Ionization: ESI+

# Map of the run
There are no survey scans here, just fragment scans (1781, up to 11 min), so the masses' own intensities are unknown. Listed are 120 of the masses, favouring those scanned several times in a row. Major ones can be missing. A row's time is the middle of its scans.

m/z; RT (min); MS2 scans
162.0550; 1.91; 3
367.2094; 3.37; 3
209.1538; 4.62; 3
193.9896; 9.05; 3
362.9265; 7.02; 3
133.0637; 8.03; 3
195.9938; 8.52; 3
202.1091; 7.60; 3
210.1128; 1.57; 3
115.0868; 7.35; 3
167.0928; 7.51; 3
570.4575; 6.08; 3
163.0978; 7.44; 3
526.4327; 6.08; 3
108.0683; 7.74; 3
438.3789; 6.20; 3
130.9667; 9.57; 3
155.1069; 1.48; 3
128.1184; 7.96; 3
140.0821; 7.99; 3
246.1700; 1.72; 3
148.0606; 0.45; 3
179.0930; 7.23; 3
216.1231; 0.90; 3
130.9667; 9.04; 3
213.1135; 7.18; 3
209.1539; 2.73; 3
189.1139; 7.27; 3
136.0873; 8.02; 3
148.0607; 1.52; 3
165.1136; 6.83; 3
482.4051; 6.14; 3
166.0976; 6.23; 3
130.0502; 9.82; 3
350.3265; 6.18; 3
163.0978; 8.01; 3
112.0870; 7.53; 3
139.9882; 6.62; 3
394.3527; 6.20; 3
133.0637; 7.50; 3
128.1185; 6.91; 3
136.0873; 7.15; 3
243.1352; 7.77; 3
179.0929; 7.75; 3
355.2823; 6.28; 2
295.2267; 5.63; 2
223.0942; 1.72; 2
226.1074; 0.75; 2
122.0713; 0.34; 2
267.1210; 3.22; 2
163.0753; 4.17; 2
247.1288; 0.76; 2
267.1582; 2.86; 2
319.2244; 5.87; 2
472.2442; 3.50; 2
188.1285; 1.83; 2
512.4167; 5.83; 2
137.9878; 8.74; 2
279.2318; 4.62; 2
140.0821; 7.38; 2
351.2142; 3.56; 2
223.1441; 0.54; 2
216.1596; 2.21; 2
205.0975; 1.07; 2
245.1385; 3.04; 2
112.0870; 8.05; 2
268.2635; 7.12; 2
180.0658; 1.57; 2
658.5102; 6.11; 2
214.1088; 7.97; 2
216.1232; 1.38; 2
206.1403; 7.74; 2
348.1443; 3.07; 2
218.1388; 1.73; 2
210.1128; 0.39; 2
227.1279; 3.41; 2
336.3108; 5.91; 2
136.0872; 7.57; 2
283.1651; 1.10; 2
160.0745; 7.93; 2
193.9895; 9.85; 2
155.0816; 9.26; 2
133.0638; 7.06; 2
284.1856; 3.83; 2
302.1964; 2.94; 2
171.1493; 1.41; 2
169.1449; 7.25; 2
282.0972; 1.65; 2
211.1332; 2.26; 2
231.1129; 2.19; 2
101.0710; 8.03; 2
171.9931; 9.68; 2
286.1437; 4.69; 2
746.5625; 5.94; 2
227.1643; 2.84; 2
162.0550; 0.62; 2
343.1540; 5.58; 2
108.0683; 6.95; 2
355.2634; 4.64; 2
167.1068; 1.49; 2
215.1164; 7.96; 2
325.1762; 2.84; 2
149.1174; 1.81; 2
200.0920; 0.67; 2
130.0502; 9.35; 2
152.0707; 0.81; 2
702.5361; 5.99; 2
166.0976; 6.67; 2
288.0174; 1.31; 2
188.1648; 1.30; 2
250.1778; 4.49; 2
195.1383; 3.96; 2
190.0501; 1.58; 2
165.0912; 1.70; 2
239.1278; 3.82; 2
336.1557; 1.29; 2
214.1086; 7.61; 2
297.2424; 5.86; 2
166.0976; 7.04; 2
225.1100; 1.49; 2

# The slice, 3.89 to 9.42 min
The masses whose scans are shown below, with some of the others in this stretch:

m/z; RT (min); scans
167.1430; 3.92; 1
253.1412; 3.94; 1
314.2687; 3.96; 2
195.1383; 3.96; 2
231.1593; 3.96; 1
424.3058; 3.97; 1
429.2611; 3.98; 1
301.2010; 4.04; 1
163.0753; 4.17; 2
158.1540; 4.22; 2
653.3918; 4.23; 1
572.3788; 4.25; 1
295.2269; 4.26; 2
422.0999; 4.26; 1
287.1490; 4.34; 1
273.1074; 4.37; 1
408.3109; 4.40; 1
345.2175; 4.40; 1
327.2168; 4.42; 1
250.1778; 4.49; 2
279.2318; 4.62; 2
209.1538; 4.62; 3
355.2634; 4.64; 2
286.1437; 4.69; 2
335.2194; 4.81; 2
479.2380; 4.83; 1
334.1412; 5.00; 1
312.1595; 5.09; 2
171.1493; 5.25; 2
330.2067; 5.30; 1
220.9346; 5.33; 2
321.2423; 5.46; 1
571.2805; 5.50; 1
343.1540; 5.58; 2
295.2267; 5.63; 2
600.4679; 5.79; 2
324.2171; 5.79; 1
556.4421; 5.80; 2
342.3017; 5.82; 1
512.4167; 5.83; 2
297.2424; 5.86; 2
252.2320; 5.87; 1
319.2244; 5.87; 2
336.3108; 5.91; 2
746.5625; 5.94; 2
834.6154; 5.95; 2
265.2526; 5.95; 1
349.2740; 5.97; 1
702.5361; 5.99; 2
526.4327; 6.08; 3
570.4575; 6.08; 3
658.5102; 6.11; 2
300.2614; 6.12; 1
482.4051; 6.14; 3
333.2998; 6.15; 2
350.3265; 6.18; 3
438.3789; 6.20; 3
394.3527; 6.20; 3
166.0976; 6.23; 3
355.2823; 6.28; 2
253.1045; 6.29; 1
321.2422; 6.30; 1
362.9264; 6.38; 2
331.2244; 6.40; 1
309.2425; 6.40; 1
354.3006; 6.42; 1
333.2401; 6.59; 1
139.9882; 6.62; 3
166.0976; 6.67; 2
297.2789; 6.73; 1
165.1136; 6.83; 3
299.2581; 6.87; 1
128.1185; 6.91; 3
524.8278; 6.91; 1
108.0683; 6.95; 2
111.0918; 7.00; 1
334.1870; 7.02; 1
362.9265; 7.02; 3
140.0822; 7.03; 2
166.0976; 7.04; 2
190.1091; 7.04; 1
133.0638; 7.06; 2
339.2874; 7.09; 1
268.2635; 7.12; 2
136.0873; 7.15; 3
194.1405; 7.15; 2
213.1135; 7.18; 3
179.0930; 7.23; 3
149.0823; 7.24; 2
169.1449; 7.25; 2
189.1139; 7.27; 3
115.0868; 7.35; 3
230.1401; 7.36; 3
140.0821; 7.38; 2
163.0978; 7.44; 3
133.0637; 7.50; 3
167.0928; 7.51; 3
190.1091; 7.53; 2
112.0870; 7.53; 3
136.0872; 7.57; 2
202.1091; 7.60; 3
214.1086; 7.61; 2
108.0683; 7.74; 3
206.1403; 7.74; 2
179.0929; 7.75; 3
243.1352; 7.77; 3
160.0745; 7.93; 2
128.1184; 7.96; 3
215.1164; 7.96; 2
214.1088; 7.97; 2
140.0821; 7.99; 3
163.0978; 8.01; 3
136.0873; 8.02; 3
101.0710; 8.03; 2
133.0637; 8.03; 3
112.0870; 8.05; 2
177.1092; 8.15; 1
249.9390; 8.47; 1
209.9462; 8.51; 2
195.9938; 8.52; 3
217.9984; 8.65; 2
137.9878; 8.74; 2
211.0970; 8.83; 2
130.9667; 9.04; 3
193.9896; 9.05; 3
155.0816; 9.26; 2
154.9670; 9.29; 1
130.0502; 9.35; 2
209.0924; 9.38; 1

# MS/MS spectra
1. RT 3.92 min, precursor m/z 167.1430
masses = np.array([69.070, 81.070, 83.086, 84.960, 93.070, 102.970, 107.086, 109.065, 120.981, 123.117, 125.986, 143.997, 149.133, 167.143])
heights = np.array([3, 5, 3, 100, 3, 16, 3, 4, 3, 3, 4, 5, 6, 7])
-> The ion is C11H19O+. Some main peaks are unassigned, so the spectrum may be mixed.

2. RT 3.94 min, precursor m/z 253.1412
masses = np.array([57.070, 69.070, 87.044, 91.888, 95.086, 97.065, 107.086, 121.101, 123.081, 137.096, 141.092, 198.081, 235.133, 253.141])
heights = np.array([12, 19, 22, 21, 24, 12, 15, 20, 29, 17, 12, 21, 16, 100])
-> By mass alone: 141.092 C8H13O2+, 97.065 C6H9O+, 95.086 C7H11+, 87.044 C4H7O2+, 69.070 C5H9+, 57.070 C4H9+.

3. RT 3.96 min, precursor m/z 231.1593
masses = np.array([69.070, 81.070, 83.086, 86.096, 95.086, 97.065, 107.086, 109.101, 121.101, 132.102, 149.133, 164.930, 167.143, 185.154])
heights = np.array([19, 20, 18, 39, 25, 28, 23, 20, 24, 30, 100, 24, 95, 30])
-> Neutral losses: CH2O2 to 185.154, CH2O2 + H2O to 167.143. By mass alone: 167.143 C11H19O+, 109.101 C8H13+, 97.065 C6H9O+, 95.086 C7H11+, 86.096 C5H12N+, 83.086 C6H11+, 81.070 C6H9+, 69.070 C5H9+. Possible markers: 86.096 (leucine or isoleucine immonium).

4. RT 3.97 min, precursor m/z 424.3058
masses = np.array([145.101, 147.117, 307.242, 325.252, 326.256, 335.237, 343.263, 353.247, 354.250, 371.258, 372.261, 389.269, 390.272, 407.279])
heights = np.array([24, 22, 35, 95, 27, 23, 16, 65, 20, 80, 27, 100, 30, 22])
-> Likely 3-alpha-7-beta-12-keto, CC(CCC(=O)O)C1CCC2C3C(O)CC4CC(O)CCC4(C)C3CC(=O)C12C or a close isomer (C24H38O5, [M+NH4]+).
Structure candidates for C24H38O5 [M+NH4]+, most likely first:
- 0.46 3-alpha-7-beta-12-keto, CC(CCC(=O)O)C1CCC2C3C(O)CC4CC(O)CCC4(C)C3CC(=O)C12C
- 0.05 CC(CCC(=O)O)C1CCC2C3C(=O)C(O)C4CC(O)CCC4(C)C3CCC12C
- 0.04 3alpha,12beta-Dihydroxy-11-oxo-5beta-cholan-24-oic Acid, CC(CCC(=O)O)C1CCC2C3CCC4CC(O)CCC4(C)C3C(=O)C(O)C12C
- 0.03 CC(CCC(=O)O)C1CCC2C3OC(=O)CC4CC(O)CCC4(C)C3CCC12C
- 0.03 CC(CCC(=O)O)C1CC(=O)C2C3CCC4CC(O)CCC4(C)C3CC(O)C12C
- 0.39 not listed
Peaks:
- 407.279: C24H39O5+ (loss of NH3)
- 389.269: C24H37O4+ (loss of H2O + NH3)
- 371.258: C24H35O3+ (loss of 2 H2O + NH3)
- 353.247: C24H33O2+
- 343.263: C23H35O2+
- 335.237: C24H31O+
- 325.252: C23H33O+
- 307.242: C23H31+
- 147.117: C11H15+
- 145.101: C11H13+

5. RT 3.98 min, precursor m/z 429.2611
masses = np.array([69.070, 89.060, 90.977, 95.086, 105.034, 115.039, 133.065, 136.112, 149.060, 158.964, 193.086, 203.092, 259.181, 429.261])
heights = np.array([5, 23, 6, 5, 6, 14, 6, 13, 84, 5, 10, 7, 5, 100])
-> Appears at about the same time as scan 4, and the two masses fit one molecule, C24H38O5, as [M+NH4]+ there and [M+Na]+ here. The ion is then C24H38NaO5+.
Peaks:
- 429.261: C24H38NaO5+ precursor
- 203.092: C9H15O5+
- 193.086: C11H13O3+
- 149.060: C9H9O2+
- 133.065: C9H9O+
- 115.039: C5H7O3+
- 105.034: C7H5O+
- 95.086: C7H11+
- 69.070: C5H9+

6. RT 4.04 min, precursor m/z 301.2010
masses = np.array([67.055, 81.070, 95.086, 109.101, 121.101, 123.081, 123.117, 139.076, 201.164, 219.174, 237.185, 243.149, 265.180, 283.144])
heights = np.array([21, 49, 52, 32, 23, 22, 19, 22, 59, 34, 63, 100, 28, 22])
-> Likely formula C16H28O5 ([M+H]+, ion C16H29O5+).
Peaks:
- 265.180: C16H25O3+ (loss of 2 H2O)
- 237.185: C15H25O2+ (loss of CH2O2 + H2O)
- 219.174: C15H23O+
- 201.164: C15H21+
- 139.076: C8H11O2+
- 123.117: C9H15+
- 123.081: C8H11O+
- 121.101: C9H13+
- 109.101: C8H13+
- 95.086: C7H11+
- 81.070: C6H9+
- 67.055: C5H7+

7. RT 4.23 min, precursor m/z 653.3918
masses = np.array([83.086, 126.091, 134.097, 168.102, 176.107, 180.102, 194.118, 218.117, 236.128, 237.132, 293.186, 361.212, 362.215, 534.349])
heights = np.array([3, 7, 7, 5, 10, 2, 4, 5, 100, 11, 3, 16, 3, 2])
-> By mass alone: 134.097 C9H12N+, 126.091 C7H12NO+.

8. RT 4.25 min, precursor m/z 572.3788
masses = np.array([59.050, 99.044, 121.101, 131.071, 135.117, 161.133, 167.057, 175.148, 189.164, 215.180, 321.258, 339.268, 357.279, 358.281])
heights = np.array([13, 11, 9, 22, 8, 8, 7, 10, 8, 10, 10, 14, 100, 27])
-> Likely formula C30H50O9 ([M+NH4]+, ion C30H54NO9+). Some main peaks are unassigned, so the spectrum may be mixed.

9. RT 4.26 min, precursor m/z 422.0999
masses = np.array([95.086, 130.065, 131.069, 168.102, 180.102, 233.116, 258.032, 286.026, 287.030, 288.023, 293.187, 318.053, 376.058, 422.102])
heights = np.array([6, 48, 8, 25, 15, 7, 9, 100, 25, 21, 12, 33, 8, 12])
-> Likely O-Des[2-aminoethyl]-O-carboxymethyl dehydroamlodipine, CCOC(=O)c1c(COCC(=O)O)nc(C)c(C(=O)OC)c1-c1ccccc1Cl (C20H20ClNO7, [M+H]+).
Structure candidates for C20H20ClNO7 [M+H]+, most likely first:
- 0.86 O-Des[2-aminoethyl]-O-carboxymethyl dehydroamlodipine, CCOC(=O)c1c(COCC(=O)O)nc(C)c(C(=O)OC)c1-c1ccccc1Cl
- 0.14 not listed
Peaks:
- 422.102: C20H21ClNO7+ precursor
- 376.058: C18H15ClNO6+ (loss of C2H6O)
- 318.053: C16H13ClNO4+
- 286.026: C15H9ClNO3+
- 258.032: C14H9ClNO2+
- 180.102: C10H14NO2+
- 168.102: C9H14NO2+
- 130.065: C9H8N+
- 95.086: C7H11+

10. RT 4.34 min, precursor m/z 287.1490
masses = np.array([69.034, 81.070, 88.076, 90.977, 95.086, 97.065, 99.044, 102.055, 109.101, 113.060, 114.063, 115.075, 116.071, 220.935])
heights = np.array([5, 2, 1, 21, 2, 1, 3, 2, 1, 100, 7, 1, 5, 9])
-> Likely C=C(C)C(=O)OCCOCCOCCOC(=O)C(=C)C (C14H22O6, [M+H]+).
Structure candidates for C14H22O6 [M+H]+, most likely first:
- 0.71 C=C(C)C(=O)OCCOCCOCCOC(=O)C(=C)C
- 0.29 not listed
Peaks:
- 113.060: C6H9O2+ (*CCOC(=O)C(=C)C)
- 69.034: C4H5O+ (*C(=O)C(=C)C)

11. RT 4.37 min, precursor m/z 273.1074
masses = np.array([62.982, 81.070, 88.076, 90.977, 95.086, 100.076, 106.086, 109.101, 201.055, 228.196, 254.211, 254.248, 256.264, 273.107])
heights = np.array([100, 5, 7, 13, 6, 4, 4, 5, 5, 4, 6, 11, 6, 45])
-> By mass alone: 95.086 C7H11+, 88.076 C4H10NO+, 81.070 C6H9+.

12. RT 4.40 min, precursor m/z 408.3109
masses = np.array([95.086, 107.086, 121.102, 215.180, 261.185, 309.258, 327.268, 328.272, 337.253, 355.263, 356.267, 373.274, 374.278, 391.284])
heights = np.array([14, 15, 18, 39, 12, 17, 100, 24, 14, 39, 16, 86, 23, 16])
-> Tentatively 12-Ketolithocholic acid, CC(CCC(=O)O)C1CCC2C3CCC4CC(O)CCC4(C)C3CC(=O)C12C (C24H38O4, [M+NH4]+).
Structure candidates for C24H38O4 [M+NH4]+, most likely first:
- 0.55 12-Ketolithocholic acid, CC(CCC(=O)O)C1CCC2C3CCC4CC(O)CCC4(C)C3CC(=O)C12C
- 0.07 7beta-Hydroxy-12-oxo-5beta-cholan-24-oic Acid, CC(CCC(=O)O)C1CCC2C3C(O)CC4CCCCC4(C)C3CC(=O)C12C
- 0.06 3a,7k-chenodeoxy-cholic-acid, CC(CCC(=O)O)C1CCC2C3C(=O)CC4CC(O)CCC4(C)C3CCC12C
- 0.32 not listed
Peaks:
- 391.284: C24H39O4+ (loss of NH3)
- 373.274: C24H37O3+ (loss of H2O + NH3)
- 355.263: C24H35O2+ (loss of 2 H2O + NH3)
- 337.253: C24H33O+
- 327.268: C23H35O+
- 309.258: C23H33+
- 261.185: C17H25O2+
- 215.180: C16H23+
- 121.102: C9H13+
- 107.086: C8H11+
- 95.086: C7H11+

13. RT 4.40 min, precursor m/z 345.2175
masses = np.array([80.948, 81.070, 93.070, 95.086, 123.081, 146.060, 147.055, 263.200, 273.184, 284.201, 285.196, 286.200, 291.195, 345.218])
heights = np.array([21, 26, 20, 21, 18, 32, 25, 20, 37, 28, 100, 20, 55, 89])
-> Likely formula C20H28N2O3 ([M+H]+, ion C20H29N2O3+). This scan alone may not settle the call.
Peaks:
- 345.218: C20H29N2O3+ precursor
- 291.195: C18H27O3+ (loss of C2H2N2)
- 285.196: C18H25N2O+ (loss of C2H4O2)
- 284.201: C19H26NO+ (loss of CH3NO2)
- 273.184: C18H25O2+ (loss of C2H4N2O)
- 263.200: C17H27O2+ (loss of C3H2N2O)
- 147.055: C8H7N2O+
- 146.060: C9H8NO+
- 123.081: C8H11O+
- 95.086: C7H11+
- 93.070: C7H9+
- 81.070: C6H9+

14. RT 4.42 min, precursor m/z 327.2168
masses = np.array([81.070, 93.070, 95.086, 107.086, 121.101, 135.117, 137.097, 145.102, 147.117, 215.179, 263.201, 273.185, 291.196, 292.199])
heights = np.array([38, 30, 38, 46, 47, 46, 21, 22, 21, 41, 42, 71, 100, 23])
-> Likely formula C18H30O5 ([M+H]+, ion C18H31O5+).
Peaks:
- 291.196: C18H27O3+ (loss of 2 H2O)
- 273.185: C18H25O2+ (loss of 3 H2O)
- 263.201: C17H27O2+ (loss of CH2O2 + H2O)
- 215.179: C16H23+
- 147.117: C11H15+
- 145.102: C11H13+
- 137.097: C9H13O+
- 135.117: C10H15+
- 121.101: C9H13+
- 107.086: C8H11+
- 95.086: C7H11+
- 93.070: C7H9+
- 81.070: C6H9+

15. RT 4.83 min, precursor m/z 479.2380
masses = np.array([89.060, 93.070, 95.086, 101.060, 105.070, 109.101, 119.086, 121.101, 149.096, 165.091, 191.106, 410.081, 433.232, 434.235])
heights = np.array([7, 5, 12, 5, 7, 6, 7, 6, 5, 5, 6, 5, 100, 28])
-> Neutral losses: CH2O2 to 433.232. By mass alone: 121.101 C9H13+, 119.086 C9H11+, 109.101 C8H13+, 105.070 C8H9+, 101.060 C5H9O2+, 95.086 C7H11+, 93.070 C7H9+, 89.060 C4H9O2+.

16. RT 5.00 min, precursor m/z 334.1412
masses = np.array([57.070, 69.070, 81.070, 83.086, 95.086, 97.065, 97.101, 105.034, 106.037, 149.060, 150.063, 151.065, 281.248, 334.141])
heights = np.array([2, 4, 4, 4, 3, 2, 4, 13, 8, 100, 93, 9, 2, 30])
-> Tentatively Piperettine, O=C(C=CC=CC=Cc1ccc2c(c1)OCO2)N1CCCCC1 (C19H21NO3, [M+Na]+). This ion alone may not settle the call.
Peaks:
- 334.141: C19H21NNaO3+ precursor
- 149.060: C9H9O2+
- 105.034: C7H5O+

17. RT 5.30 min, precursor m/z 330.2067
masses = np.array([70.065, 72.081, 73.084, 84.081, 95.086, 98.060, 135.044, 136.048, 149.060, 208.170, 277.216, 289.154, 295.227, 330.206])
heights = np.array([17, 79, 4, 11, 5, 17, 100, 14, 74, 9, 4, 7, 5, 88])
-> Tentatively Piperamide-C9:1, O=C(CCCCCCC=Cc1ccc2c(c1)OCO2)N1CCCC1 (C20H27NO3, [M+H]+).
Structure candidates for C20H27NO3 [M+H]+, most likely first:
- 0.60 Piperamide-C9:1, O=C(CCCCCCC=Cc1ccc2c(c1)OCO2)N1CCCC1
- 0.04 CC(C)CNC(=O)C=CCCCC=CCc1ccc2c(c1)OCO2
- 0.36 not listed
Peaks:
- 330.206: C20H28NO3+ precursor
- 208.170: C13H22NO+
- 149.060: C9H9O2+
- 135.044: C8H7O2+
- 98.060: C5H8NO+
- 95.086: C7H11+
- 84.081: C5H10N+
- 72.081: C4H10N+
- 70.065: C4H8N+

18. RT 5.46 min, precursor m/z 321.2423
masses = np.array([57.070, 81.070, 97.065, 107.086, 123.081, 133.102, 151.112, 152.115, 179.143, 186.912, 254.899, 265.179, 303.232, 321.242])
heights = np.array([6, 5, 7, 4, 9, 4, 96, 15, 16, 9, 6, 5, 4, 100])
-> [M+H]+ of C20H32O3; a weak lead is 11-(3,4-dimethyl-5-propylfuran-2-yl)undec-10-enoic acid, CCCc1oc(C=CCCCCCCCCC(=O)O)c(C)c1C or something close to it.
Peaks:
- 321.242: C20H33O3+ precursor
- 303.232: C20H31O2+ (loss of H2O)
- 179.143: C12H19O+
- 151.112: C10H15O+
- 133.102: C10H13+
- 123.081: C8H11O+
- 107.086: C8H11+
- 97.065: C6H9O+
- 81.070: C6H9+
- 57.070: C4H9+

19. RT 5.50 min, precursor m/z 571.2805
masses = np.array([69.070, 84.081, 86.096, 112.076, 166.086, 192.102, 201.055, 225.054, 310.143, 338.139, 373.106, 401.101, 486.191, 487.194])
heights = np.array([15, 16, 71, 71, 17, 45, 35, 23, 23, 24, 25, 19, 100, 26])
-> Likely formula C34H38N2O6 ([M+H]+, ion C34H39N2O6+). Likely class: Benzodioxoles.
Structure candidates for C34H38N2O6 [M+H]+, most likely first:
- 0.14 O=C(C1C=CC(c2ccc3c(c2)OCO3)C(C=Cc2ccc3c(c2)OCO3)C1C(=O)N1CCCCC1)N1CCCCC1
- 0.05 O=C(C1C=CC(c2ccc3c(c2)OCO3)C(C(=O)N2CCCCC2)C1C=Cc1ccc2c(c1)OCO2)N1CCCCC1
- 0.03 O=C(C=CC1C(C(=O)N2CCCCC2)C(C=Cc2ccc3c(c2)OCO3)C1c1ccc2c(c1)OCO2)N1CCCCC1
- 0.03 O=C(C=CC1C(C(=O)N2CCCCC2)C=CC(c2ccc3c(c2)OCO3)C1c1ccc2c(c1)OCO2)N1CCCCC1
- 0.75 not listed
Peaks:
- 486.191: C29H28NO6+ (loss of C5H11N)
- 401.101: C24H17O6+
- 373.106: C23H17O5+
- 338.139: C20H20NO4+
- 310.143: C19H20NO3+
- 225.054: C14H9O3+
- 201.055: C12H9O3+
- 192.102: C11H14NO2+
- 166.086: C9H12NO2+
- 112.076: C6H10NO+
- 86.096: C5H12N+
- 84.081: C5H10N+
- 69.070: C5H9+

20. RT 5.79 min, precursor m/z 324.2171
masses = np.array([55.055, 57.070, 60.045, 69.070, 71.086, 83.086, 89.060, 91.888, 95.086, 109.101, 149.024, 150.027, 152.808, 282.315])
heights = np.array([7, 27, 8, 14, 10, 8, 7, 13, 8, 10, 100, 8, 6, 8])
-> Likely formula C18H26O4 ([M+NH4]+, ion C18H30NO4+).
Peaks:
- 149.024: C8H5O3+
- 109.101: C8H13+
- 95.086: C7H11+
- 83.086: C6H11+
- 71.086: C5H11+
- 69.070: C5H9+
- 57.070: C4H9+
- 55.055: C4H7+

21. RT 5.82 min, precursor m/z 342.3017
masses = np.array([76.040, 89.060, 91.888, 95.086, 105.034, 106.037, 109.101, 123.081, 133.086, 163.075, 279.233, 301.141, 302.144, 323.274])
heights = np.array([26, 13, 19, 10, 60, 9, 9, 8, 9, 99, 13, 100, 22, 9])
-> Best ion formula, uncertain: C20H40NO3+.

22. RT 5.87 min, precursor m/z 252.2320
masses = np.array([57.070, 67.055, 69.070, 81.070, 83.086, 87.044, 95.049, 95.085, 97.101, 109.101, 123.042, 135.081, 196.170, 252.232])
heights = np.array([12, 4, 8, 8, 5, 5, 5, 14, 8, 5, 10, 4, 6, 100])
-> Likely formula C16H29NO ([M+H]+, ion C16H30NO+).
Peaks:
- 252.232: C16H30NO+ precursor
- 196.170: C12H22NO+ (loss of C4H8)
- 135.081: C9H11O+
- 109.101: C8H13+
- 97.101: C7H13+
- 95.085: C7H11+
- 95.049: C6H7O+
- 83.086: C6H11+
- 81.070: C6H9+
- 69.070: C5H9+
- 67.055: C5H7+
- 57.070: C4H9+

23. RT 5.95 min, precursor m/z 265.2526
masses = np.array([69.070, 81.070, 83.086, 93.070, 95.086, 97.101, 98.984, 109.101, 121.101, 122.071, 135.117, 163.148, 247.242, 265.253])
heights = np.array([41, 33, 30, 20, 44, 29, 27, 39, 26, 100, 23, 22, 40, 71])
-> The ion is C18H33O+.
Peaks:
- 265.253: C18H33O+ precursor
- 247.242: C18H31+ (loss of H2O)
- 163.148: C12H19+
- 135.117: C10H15+
- 121.101: C9H13+
- 109.101: C8H13+
- 97.101: C7H13+
- 95.086: C7H11+
- 93.070: C7H9+
- 83.086: C6H11+
- 81.070: C6H9+
- 69.070: C5H9+

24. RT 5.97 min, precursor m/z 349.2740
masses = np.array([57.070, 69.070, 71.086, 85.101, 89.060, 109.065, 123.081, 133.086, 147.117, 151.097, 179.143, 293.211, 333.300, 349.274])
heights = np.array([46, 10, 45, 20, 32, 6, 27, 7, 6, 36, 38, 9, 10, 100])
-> Best ion formula, uncertain: C22H37O3+.
Peaks:
- 349.274: C22H37O3+ precursor
- 293.211: C18H29O3+ (loss of C4H8)
- 179.143: C12H19O+
- 147.117: C11H15+
- 123.081: C8H11O+
- 109.065: C7H9O+
- 85.101: C6H13+
- 71.086: C5H11+
- 69.070: C5H9+
- 57.070: C4H9+

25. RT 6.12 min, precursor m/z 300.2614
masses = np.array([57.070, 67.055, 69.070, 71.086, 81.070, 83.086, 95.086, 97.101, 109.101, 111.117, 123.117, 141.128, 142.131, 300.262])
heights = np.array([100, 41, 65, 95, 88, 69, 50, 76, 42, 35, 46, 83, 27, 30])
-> Likely formula C18H34O3 ([M+H]+, ion C18H35O3+). The selected precursor is its M+1 isotope peak.

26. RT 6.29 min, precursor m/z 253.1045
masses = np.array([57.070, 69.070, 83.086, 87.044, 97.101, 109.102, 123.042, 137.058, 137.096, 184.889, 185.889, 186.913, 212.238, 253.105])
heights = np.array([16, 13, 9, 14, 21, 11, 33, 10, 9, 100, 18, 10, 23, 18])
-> Best ion formula, uncertain: C11H18NaO5+. The call may need more than this one scan.

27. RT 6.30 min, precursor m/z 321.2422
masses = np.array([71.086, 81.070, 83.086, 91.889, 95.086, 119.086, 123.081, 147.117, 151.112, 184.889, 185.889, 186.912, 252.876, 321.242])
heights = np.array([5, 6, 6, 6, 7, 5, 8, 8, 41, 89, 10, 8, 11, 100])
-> Likely formula C20H32O3 ([M+H]+, ion C20H33O3+).

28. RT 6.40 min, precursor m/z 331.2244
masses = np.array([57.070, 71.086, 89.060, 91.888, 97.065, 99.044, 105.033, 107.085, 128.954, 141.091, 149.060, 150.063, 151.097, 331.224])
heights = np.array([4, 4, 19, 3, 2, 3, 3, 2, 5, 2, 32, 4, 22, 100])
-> Best ion formula, uncertain: C19H32NaO3+. This ion alone may not settle the call.
Peaks:
- 331.224: C19H32NaO3+ precursor
- 149.060: C9H9O2+
- 141.091: C8H13O2+
- 107.085: C8H11+
- 105.033: C7H5O+
- 99.044: C5H7O2+
- 97.065: C6H9O+
- 71.086: C5H11+
- 57.070: C4H9+

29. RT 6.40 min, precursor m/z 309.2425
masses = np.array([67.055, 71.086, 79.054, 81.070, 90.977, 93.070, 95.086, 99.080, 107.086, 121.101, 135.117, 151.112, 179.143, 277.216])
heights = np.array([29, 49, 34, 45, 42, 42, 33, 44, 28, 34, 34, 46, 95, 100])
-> A weak lead: FA 18:3;O methyl ester, C19H32O3, [M+H]+.
Peaks:
- 277.216: C18H29O2+ (loss of CH4O)
- 179.143: C12H19O+
- 151.112: C10H15O+
- 135.117: C10H15+
- 121.101: C9H13+
- 107.086: C8H11+
- 99.080: C6H11O+
- 95.086: C7H11+
- 93.070: C7H9+
- 81.070: C6H9+
- 79.054: C6H7+
- 71.086: C5H11+
- 67.055: C5H7+

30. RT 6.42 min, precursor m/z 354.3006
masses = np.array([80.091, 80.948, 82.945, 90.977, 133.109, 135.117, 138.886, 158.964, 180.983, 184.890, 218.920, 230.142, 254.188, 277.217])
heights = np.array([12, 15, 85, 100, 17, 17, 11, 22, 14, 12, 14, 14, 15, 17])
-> Best ion formula, uncertain: C21H40NO3+. Some main peaks are unassigned, so the spectrum may be mixed.

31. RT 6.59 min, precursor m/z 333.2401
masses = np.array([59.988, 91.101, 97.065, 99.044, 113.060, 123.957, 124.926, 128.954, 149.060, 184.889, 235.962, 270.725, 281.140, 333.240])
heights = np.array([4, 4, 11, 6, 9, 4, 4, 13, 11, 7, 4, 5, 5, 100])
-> The ion is C19H34NaO3+. This ion alone may not settle the call.

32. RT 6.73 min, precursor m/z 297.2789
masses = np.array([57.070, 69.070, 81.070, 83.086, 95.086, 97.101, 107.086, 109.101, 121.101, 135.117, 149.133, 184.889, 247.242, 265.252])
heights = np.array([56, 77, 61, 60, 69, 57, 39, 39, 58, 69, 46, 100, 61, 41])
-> The ion is C19H37O2+.
Peaks:
- 265.252: C18H33O+ (loss of CH4O)
- 247.242: C18H31+
- 149.133: C11H17+
- 135.117: C10H15+
- 121.101: C9H13+
- 109.101: C8H13+
- 107.086: C8H11+
- 97.101: C7H13+
- 95.086: C7H11+
- 83.086: C6H11+
- 81.070: C6H9+
- 69.070: C5H9+
- 57.070: C4H9+

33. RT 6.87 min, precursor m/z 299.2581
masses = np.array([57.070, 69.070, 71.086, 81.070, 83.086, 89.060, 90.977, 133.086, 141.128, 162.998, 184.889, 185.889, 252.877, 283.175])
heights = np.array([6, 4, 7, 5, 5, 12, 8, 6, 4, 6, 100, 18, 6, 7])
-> The ion is C18H35O3+. Some main peaks are unassigned, so the spectrum may be mixed.

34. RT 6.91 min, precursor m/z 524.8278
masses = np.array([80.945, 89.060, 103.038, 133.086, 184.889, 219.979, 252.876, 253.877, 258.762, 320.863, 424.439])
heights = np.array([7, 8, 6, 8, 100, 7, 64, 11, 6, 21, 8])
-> Reads as inorganic or metal-containing ion. This scan alone may not settle the call.

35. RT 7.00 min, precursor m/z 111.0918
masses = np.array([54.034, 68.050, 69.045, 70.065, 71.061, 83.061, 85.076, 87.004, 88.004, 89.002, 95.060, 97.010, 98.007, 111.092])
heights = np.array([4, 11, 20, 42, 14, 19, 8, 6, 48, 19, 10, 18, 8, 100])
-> The ion is C6H11N2+.
Peaks:
- 111.092: C6H11N2+ precursor
- 95.060: C5H7N2+ (loss of CH4)
- 85.076: C4H9N2+ (loss of C2H2)
- 83.061: C4H7N2+ (loss of C2H4)
- 71.061: C3H7N2+ (loss of C3H4)
- 70.065: C4H8N+ (loss of C2H3N)
- 69.045: C3H5N2+ (loss of C3H6)
- 68.050: C4H6N+ (loss of C2H5N)
- 54.034: C3H4N+ (loss of C3H7N)

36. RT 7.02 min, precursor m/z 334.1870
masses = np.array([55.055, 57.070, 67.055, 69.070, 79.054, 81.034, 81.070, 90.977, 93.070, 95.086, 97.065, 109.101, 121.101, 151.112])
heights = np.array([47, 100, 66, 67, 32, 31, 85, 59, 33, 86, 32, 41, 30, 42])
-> Likely formula C15H24O7 ([M+NH4]+, ion C15H28NO7+). This scan alone may not settle the call.
Peaks:
- 151.112: C10H15O+
- 121.101: C9H13+
- 109.101: C8H13+
- 97.065: C6H9O+
- 95.086: C7H11+
- 93.070: C7H9+
- 81.070: C6H9+
- 81.034: C5H5O+
- 79.054: C6H7+
- 69.070: C5H9+
- 67.055: C5H7+
- 57.070: C4H9+
- 55.055: C4H7+

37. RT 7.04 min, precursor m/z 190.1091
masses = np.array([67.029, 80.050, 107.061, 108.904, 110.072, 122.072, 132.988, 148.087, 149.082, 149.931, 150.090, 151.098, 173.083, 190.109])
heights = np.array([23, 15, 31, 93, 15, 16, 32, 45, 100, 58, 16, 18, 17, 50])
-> Best ion formula, uncertain: C9H12N5+. This scan alone may not settle the call.
Peaks:
- 190.109: C9H12N5+ precursor
- 173.083: C9H9N4+ (loss of NH3)
- 151.098: C7H11N4+ (loss of C2HN)
- 150.090: C7H10N4+•
- 149.082: C7H9N4+ (loss of C2H3N)
- 148.087: C8H10N3+ (loss of CH2N2)
- 122.072: C6H8N3+ (loss of C3H4N2)
- 110.072: C5H8N3+ (loss of C4H4N2)
- 107.061: C6H7N2+ (loss of C3H5N3)
- 80.050: C5H6N+
- 67.029: C3H3N2+

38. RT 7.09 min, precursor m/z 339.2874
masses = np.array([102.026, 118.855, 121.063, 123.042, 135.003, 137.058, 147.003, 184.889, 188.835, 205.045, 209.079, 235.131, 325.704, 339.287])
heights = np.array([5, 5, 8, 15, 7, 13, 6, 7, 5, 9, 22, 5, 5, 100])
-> The ion is C19H40NaO3+. This ion alone may not settle the call.

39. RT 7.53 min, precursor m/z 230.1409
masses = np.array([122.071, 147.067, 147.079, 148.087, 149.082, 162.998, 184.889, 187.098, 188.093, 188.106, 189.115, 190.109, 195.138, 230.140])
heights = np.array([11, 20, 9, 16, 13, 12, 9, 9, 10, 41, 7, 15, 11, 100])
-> Likely formula C12H15N5 ([M+H]+, ion C12H16N5+). This scan alone may not settle the call.
Peaks:
- 230.140: C12H16N5+ precursor
- 190.109: C9H12N5+ (loss of C3H4)
- 189.115: C10H13N4+ (loss of C2H3N)
- 188.106: C10H12N4+•
- 188.093: C9H10N5+ (loss of C3H6)
- 187.098: C10H11N4+ (loss of C2H5N)
- 149.082: C7H9N4+ (loss of C5H7N)
- 148.087: C8H10N3+ (loss of C4H6N2)
- 147.079: C8H9N3+•
- 147.067: C7H7N4+ (loss of C5H9N)
- 122.071: C6H8N3+

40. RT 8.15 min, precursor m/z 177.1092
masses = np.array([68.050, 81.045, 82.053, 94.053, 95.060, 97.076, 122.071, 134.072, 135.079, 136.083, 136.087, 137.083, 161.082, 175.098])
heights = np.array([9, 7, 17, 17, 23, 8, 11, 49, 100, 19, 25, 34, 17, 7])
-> By mass alone: 97.076 C5H9N2+, 95.060 C5H7N2+.

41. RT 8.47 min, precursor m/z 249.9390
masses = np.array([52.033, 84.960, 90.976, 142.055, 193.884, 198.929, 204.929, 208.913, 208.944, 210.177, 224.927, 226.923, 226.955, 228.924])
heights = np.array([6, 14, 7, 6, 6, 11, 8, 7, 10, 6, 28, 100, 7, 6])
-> Reads as inorganic or metal-containing ion.

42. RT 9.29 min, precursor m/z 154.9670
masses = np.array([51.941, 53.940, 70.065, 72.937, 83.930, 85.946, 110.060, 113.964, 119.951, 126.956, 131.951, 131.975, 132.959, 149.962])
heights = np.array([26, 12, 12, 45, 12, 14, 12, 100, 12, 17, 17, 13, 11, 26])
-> Reads as inorganic or metal-containing ion.

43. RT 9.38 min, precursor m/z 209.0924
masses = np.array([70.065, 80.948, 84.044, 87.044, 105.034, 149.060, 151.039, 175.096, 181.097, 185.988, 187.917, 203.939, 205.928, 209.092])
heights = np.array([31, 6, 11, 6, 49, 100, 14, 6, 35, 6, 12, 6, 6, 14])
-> Best ion formula, uncertain: C10H13N2O3+.
Peaks:
- 209.092: C10H13N2O3+ precursor
- 181.097: C9H13N2O2+ (loss of CO)
- 151.039: C8H7O3+ (loss of C2H6N2)
- 149.060: C9H9O2+ (loss of CH4N2O)
- 105.034: C7H5O+
- 87.044: C4H7O2+
- 84.044: C4H6NO+
- 70.065: C4H8N+

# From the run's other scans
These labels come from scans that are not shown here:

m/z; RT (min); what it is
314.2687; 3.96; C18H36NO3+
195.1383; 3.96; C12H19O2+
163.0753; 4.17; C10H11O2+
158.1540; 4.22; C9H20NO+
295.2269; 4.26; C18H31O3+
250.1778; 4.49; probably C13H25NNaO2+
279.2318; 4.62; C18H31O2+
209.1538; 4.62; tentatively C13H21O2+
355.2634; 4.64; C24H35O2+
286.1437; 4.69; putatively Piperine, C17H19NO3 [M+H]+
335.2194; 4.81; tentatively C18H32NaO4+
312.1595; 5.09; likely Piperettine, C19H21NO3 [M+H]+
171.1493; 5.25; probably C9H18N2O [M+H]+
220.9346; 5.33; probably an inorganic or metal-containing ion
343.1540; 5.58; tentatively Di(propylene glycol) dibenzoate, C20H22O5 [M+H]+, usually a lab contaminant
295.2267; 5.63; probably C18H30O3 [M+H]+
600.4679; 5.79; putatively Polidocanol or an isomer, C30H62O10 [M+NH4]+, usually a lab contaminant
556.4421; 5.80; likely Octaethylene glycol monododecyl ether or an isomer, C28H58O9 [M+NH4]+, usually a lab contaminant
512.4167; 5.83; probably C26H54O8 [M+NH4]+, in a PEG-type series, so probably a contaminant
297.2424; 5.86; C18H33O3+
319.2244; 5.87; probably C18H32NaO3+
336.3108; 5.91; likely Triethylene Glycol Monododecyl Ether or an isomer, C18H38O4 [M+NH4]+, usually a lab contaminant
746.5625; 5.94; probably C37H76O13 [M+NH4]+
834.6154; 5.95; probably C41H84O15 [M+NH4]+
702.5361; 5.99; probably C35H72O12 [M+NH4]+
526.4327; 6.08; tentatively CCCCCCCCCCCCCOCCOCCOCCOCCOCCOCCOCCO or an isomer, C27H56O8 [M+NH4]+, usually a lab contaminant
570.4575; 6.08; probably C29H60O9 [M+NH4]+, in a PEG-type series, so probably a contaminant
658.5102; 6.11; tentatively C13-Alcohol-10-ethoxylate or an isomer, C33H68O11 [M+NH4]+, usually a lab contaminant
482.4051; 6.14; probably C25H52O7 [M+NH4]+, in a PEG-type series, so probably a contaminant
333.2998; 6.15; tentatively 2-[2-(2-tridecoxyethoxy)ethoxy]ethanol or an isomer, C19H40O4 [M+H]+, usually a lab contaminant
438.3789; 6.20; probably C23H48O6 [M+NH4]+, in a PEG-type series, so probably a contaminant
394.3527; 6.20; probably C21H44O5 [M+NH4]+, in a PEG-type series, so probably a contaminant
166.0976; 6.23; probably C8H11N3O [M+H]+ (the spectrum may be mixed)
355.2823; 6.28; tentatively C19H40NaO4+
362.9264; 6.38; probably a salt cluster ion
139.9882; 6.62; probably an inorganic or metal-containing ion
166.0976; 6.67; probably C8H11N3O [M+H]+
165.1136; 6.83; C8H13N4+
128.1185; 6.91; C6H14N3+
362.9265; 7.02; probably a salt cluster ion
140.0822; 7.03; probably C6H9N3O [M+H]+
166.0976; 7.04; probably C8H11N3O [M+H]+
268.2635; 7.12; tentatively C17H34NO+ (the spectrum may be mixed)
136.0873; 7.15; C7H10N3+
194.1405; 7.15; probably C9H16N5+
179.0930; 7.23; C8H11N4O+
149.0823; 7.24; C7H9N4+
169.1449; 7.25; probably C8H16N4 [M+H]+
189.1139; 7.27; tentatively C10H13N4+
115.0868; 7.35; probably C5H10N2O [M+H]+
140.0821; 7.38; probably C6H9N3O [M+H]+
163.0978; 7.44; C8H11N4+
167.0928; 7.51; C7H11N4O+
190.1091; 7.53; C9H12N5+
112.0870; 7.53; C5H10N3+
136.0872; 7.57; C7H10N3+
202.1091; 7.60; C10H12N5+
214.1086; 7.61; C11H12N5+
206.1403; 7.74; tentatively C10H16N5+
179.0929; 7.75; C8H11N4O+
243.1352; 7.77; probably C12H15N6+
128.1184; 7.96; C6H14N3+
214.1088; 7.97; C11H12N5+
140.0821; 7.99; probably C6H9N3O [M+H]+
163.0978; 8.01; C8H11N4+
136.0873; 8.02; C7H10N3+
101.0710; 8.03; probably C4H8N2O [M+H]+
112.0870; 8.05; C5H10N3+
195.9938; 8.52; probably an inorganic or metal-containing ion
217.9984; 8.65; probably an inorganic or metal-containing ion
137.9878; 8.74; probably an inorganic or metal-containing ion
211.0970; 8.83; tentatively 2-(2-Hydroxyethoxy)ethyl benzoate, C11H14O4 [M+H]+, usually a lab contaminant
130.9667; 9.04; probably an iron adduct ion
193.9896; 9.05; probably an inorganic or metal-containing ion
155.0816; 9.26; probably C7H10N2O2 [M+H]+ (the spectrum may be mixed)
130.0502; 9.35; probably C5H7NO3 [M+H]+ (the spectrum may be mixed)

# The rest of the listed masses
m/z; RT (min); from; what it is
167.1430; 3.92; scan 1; probably C11H19O+ (the spectrum may be mixed)
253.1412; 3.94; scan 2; not assigned
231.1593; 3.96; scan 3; not assigned
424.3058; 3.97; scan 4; likely 3-alpha-7-beta-12-keto or an isomer, C24H38O5 [M+NH4]+
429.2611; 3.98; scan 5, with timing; probably [M+Na]+ of the molecule that gives 424.3058 (likely 3-alpha-7-beta-12-keto or an isomer)
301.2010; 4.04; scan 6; probably C16H28O5 [M+H]+
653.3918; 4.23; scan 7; not assigned
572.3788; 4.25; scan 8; probably C30H50O9 [M+NH4]+ (the spectrum may be mixed)
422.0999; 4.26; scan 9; likely O-Des[2-aminoethyl]-O-carboxymethyl dehydroamlodipine, C20H20ClNO7 [M+H]+
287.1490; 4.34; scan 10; likely C=C(C)C(=O)OCCOCCOCCOC(=O)C(=C)C, C14H22O6 [M+H]+, usually a lab contaminant
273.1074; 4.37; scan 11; not assigned
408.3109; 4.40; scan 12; tentatively 12-Ketolithocholic acid, C24H38O4 [M+NH4]+
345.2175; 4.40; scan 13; probably C20H28N2O3 [M+H]+
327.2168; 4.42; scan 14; probably C18H30O5 [M+H]+
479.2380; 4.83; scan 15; not assigned
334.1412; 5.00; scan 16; tentatively Piperettine, C19H21NO3 [M+Na]+
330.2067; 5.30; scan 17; tentatively Piperamide-C9:1, C20H27NO3 [M+H]+
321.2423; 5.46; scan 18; tentatively 11-(3,4-dimethyl-5-propylfuran-2-yl)undec-10-enoic acid or an isomer, C20H32O3 [M+H]+
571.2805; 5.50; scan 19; probably C34H38N2O6 [M+H]+
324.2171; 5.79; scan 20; probably C18H26O4 [M+NH4]+
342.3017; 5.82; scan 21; tentatively C20H40NO3+
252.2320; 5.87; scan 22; probably C16H29NO [M+H]+
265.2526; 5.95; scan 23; C18H33O+
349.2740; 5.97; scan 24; tentatively C22H37O3+
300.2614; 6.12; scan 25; perhaps an isotope peak of C18H35O3+
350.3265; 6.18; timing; probably [M+NH4]+ of the molecule that gives 333.2998 (tentatively 2-[2-(2-tridecoxyethoxy)ethoxy]ethanol or an isomer), usually a lab contaminant
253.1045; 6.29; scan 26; tentatively C11H18NaO5+
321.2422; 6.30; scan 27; probably C20H32O3 [M+H]+
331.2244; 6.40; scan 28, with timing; probably [M+Na]+ of the molecule that gives 309.2425 (tentatively FA 18:3;O methyl ester)
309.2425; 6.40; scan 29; tentatively FA 18:3;O methyl ester, C19H32O3 [M+H]+
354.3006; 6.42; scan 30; tentatively C21H40NO3+ (the spectrum may be mixed)
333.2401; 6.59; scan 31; probably C19H34NaO3+
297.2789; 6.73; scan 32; C19H37O2+
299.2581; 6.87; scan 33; probably C18H35O3+ (the spectrum may be mixed)
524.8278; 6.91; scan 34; probably an inorganic or metal-containing ion
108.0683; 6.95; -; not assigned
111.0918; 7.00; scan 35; C6H11N2+
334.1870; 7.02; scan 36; probably C15H24O7 [M+NH4]+
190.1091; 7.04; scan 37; tentatively C9H12N5+
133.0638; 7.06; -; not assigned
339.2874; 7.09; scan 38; probably C19H40NaO3+
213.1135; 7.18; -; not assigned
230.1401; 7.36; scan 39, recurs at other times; probably C12H15N5 [M+H]+ (perhaps background, or a peak's tail)
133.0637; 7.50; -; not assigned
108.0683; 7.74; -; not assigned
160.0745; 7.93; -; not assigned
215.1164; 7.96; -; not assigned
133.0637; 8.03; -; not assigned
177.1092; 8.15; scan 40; not assigned
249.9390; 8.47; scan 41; probably an inorganic or metal-containing ion
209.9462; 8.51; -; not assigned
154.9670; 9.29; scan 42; probably an inorganic or metal-containing ion
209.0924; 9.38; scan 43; tentatively C10H13N2O3+

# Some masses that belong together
- At 3.97 min, 2 masses probably come from one molecule, likely 3-alpha-7-beta-12-keto or an isomer (C24H38O5): 424.3058 [M+NH4]+ and 429.2611 [M+Na]+.
- At 6.15 min, 2 masses probably come from one molecule, tentatively 2-[2-(2-tridecoxyethoxy)ethoxy]ethanol or an isomer (C19H40O4), usually a lab contaminant: 333.2998 [M+H]+ and 350.3265 [M+NH4]+.
- At 6.40 min, 2 masses probably come from one molecule, tentatively FA 18:3;O methyl ester (C19H32O3): 309.2425 [M+H]+ and 331.2244 [M+Na]+.